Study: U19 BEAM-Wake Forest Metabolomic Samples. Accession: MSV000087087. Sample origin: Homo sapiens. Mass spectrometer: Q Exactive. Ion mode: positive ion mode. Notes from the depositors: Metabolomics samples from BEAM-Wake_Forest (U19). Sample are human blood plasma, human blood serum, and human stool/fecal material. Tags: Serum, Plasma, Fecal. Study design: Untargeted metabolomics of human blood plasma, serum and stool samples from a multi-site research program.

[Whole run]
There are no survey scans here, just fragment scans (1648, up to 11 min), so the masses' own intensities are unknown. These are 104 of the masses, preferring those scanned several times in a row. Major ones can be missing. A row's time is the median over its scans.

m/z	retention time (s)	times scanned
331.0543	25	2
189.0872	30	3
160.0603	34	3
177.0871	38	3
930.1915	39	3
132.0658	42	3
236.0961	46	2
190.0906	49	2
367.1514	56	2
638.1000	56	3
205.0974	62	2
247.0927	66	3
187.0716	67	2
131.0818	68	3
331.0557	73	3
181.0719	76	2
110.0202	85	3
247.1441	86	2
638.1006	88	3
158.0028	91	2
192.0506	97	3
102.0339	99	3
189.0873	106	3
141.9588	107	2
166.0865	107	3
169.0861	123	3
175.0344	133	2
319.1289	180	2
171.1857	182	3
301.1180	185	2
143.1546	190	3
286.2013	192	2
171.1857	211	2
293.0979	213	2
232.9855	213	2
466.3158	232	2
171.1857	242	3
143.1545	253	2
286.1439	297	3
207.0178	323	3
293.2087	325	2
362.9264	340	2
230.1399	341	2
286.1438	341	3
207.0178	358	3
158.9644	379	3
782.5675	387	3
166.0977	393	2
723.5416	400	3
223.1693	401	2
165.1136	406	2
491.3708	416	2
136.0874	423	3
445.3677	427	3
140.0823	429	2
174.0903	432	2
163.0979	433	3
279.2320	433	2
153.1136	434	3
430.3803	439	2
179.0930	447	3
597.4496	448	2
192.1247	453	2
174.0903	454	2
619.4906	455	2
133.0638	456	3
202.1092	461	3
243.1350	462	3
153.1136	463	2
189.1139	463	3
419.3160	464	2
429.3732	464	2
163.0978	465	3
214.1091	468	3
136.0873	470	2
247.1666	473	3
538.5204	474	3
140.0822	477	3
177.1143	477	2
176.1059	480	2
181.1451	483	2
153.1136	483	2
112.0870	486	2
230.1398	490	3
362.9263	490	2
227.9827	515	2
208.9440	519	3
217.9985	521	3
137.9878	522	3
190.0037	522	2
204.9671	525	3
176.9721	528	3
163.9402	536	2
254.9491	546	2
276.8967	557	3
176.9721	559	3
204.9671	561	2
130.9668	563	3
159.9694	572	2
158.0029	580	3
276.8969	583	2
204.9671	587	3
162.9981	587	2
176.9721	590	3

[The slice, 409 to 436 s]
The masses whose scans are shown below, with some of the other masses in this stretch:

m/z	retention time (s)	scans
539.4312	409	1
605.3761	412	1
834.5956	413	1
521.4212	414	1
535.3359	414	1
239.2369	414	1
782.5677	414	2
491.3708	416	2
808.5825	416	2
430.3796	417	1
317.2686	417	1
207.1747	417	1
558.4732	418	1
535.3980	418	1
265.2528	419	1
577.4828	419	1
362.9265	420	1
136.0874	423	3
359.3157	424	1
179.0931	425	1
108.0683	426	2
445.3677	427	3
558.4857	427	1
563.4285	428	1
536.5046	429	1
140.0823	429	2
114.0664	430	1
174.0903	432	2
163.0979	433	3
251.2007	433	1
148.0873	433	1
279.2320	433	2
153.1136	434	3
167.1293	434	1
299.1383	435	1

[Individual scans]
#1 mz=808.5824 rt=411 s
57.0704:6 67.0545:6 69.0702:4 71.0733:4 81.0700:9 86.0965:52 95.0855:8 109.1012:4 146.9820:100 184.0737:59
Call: Ion formula probably C44H84NNaO8P+. Confidence 0.52. Likely class: Glycerophospholipids.
Peak formulas, by exact mass:
m/z 57.0704 C4H9+
m/z 67.0545 C5H7+
m/z 81.0700 C6H9+
m/z 86.0965 C5H12N+
m/z 95.0855 C7H11+
m/z 109.1012 C8H13+
m/z 146.9820 C2H5NaO4P+

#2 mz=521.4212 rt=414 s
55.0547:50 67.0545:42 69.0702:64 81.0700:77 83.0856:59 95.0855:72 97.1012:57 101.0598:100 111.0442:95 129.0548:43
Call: Ion formula probably C32H57O5+. Confidence 0.72.
Peak formulas, by exact mass:
m/z 55.0547 C4H7+
m/z 67.0545 C5H7+
m/z 69.0702 C5H9+
m/z 81.0700 C6H9+
m/z 83.0856 C6H11+
m/z 95.0855 C7H11+
m/z 97.1012 C7H13+
m/z 101.0598 C5H9O2+
m/z 111.0442 C6H7O2+
m/z 129.0548 C6H9O3+

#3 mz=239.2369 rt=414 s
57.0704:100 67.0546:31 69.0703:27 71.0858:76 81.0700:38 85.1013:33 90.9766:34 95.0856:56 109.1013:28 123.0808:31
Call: The ion is C16H31O+. Confidence 1.00. Likely class: Fatty Acyls.
Peak formulas, by exact mass:
m/z 57.0704 C4H9+
m/z 67.0546 C5H7+
m/z 69.0703 C5H9+
m/z 71.0858 C5H11+
m/z 81.0700 C6H9+
m/z 85.1013 C6H13+
m/z 95.0856 C7H11+
m/z 109.1013 C8H13+

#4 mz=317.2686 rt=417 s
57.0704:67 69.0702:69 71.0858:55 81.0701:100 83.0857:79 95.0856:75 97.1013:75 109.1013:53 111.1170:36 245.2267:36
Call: Tentative: 9,10-Dihydroxystearic acid (C18H36O4, [M+H]+), CCCCCCCCC(O)C(O)CCCCCCCC(=O)O, or a close isomer. Branching and double-bond position are not determined by this spectrum. (Lipids and lipid-like molecules > Fatty Acyls).
Peak formulas, by exact mass:
m/z 57.0704 C4H9+
m/z 69.0702 C5H9+
m/z 71.0858 C5H11+
m/z 81.0701 C6H9+
m/z 83.0857 C6H11+
m/z 95.0856 C7H11+
m/z 97.1013 C7H13+
m/z 109.1013 C8H13+

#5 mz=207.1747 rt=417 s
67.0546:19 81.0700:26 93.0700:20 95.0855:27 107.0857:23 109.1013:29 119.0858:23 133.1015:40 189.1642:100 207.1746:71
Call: The ion is C14H23O+. Confidence 1.00.
Peak formulas, by exact mass:
m/z 67.0546 C5H7+
m/z 81.0700 C6H9+
m/z 93.0700 C7H9+
m/z 95.0855 C7H11+
m/z 107.0857 C8H11+
m/z 109.1013 C8H13+ loss of C6H10O
m/z 119.0858 C9H11+ loss of C5H12O
m/z 133.1015 C10H13+ loss of C4H10O
m/z 189.1642 C14H21+ loss of H2O
m/z 207.1746 C14H23O+ (precursor)

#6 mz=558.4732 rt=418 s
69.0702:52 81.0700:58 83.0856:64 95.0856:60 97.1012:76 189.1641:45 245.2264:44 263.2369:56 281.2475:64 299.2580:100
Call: Ion C32H64NO6+, likely [M+NH4]+ of C32H60O6; structure open. Confidence 0.93. Likely class: Fatty Acyls.
Peak formulas, by exact mass:
m/z 69.0702 C5H9+
m/z 81.0700 C6H9+
m/z 83.0856 C6H11+
m/z 95.0856 C7H11+
m/z 97.1012 C7H13+
m/z 189.1641 C14H21+
m/z 245.2264 C18H29+
m/z 263.2369 C18H31O+
m/z 281.2475 C18H33O2+
m/z 299.2580 C18H35O3+

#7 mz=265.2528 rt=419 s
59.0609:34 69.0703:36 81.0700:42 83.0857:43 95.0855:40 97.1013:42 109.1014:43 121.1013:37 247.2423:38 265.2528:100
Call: The ion is C18H33O+. Confidence 1.00. Likely class: Fatty Acyls.
Peak formulas, by exact mass:
m/z 69.0703 C5H9+
m/z 81.0700 C6H9+
m/z 83.0857 C6H11+
m/z 95.0855 C7H11+
m/z 97.1013 C7H13+
m/z 109.1014 C8H13+
m/z 121.1013 C9H13+
m/z 247.2423 C18H31+ loss of H2O
m/z 265.2528 C18H33O+ (precursor)

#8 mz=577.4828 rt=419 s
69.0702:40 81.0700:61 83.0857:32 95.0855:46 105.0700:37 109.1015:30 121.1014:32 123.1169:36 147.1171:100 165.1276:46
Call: Formula only (level 4): ion C36H65O5+; adduct uncertain.
Peak formulas, by exact mass:
m/z 69.0702 C5H9+
m/z 81.0700 C6H9+
m/z 83.0857 C6H11+
m/z 95.0855 C7H11+
m/z 105.0700 C8H9+
m/z 109.1015 C8H13+
m/z 121.1014 C9H13+
m/z 123.1169 C9H15+
m/z 147.1171 C11H15+
m/z 165.1276 C11H17O+

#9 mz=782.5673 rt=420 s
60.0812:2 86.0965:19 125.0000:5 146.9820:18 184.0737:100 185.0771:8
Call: The ion is C42H82NNaO8P+. Confidence 0.95. Likely class: Glycerophospholipids.
Peak formulas, by exact mass:
m/z 86.0965 C5H12N+
m/z 146.9820 C2H5NaO4P+

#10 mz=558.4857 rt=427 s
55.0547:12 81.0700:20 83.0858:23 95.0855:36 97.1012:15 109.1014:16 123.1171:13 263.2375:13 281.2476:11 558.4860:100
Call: [M+Na]+ of Cer 34:2;O2, C34H65NO3. This ion alone may not settle the call. Confidence 0.93.
Peak formulas, by exact mass:
m/z 55.0547 C4H7+
m/z 81.0700 C6H9+
m/z 83.0858 C6H11+
m/z 95.0855 C7H11+
m/z 97.1012 C7H13+
m/z 109.1014 C8H13+
m/z 123.1171 C9H15+
m/z 263.2375 C18H31O+
m/z 281.2476 C18H33O2+
m/z 558.4860 C34H65NNaO3+ (precursor)

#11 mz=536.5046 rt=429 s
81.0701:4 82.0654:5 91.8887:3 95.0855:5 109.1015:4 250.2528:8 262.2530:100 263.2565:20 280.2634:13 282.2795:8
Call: Appears at about the same time as scan 10, and the two masses fit one molecule, C34H65NO3, as [M+Na]+ there and [M+H]+ here. The ion is then C34H66NO3+.
Peak formulas, by exact mass:
m/z 82.0654 C5H8N+
m/z 95.0855 C7H11+
m/z 109.1015 C8H13+
m/z 250.2528 C17H32N+
m/z 262.2530 C18H32N+
m/z 280.2634 C18H34NO+
m/z 282.2795 C18H36NO+

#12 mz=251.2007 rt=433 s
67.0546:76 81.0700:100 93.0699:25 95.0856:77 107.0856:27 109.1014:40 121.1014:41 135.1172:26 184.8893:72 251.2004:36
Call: The ion is C16H27O2+. Confidence 1.00. Likely class: Fatty Acyls.
Peak formulas, by exact mass:
m/z 67.0546 C5H7+
m/z 81.0700 C6H9+
m/z 93.0699 C7H9+
m/z 95.0856 C7H11+
m/z 107.0856 C8H11+
m/z 109.1014 C8H13+
m/z 121.1014 C9H13+
m/z 135.1172 C10H15+
m/z 251.2004 C16H27O2+ (precursor)

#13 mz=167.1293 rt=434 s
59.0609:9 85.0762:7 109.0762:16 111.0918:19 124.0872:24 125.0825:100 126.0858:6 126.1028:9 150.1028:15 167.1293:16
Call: The ion is C8H15N4+. Confidence 1.00.
Peak formulas, by exact mass:
m/z 59.0609 C2H7N2+
m/z 85.0762 C4H9N2+ loss of C4H6N2
m/z 109.0762 C6H9N2+ loss of C2H6N2
m/z 111.0918 C6H11N2+ loss of C2H4N2
m/z 124.0872 C6H10N3+ loss of C2H5N
m/z 125.0825 C5H9N4+ loss of C3H6
m/z 126.1028 C6H12N3+ loss of C2H3N
m/z 150.1028 C8H12N3+ loss of NH3
m/z 167.1293 C8H15N4+ (precursor)

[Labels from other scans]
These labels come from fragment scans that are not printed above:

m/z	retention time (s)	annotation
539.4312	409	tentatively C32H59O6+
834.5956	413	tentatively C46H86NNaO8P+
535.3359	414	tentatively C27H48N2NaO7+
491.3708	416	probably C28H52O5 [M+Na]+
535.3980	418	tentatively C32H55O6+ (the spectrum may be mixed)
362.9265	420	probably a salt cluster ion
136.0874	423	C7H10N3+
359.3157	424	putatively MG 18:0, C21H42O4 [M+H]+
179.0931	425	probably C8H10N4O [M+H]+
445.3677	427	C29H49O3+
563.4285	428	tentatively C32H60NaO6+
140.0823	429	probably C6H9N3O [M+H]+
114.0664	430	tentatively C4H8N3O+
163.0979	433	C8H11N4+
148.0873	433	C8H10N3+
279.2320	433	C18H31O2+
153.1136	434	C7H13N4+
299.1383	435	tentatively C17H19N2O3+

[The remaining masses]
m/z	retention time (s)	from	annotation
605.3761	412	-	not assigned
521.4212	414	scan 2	tentatively C32H57O5+
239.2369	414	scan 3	C16H31O+
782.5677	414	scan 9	C42H82NNaO8P+
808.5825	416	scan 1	tentatively C44H84NNaO8P+
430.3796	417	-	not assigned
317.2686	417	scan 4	tentatively 9,10-Dihydroxystearic acid or an isomer, C18H36O4 [M+H]+
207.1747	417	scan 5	C14H23O+
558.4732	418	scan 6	probably C32H60O6 [M+NH4]+
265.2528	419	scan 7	C18H33O+
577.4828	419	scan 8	C36H65O5+
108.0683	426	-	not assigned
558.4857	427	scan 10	likely Cer 34:2;O2, C34H65NO3 [M+Na]+
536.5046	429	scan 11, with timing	probably [M+H]+ of the molecule that gives 558.4857 (likely Cer 34:2;O2)
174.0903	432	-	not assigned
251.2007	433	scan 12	C16H27O2+
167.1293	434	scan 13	C8H15N4+

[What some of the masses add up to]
- At 427 s, 2 masses probably come from one molecule, likely Cer 34:2;O2 (C34H65NO3): 558.4857 [M+Na]+ and 536.5046 [M+H]+.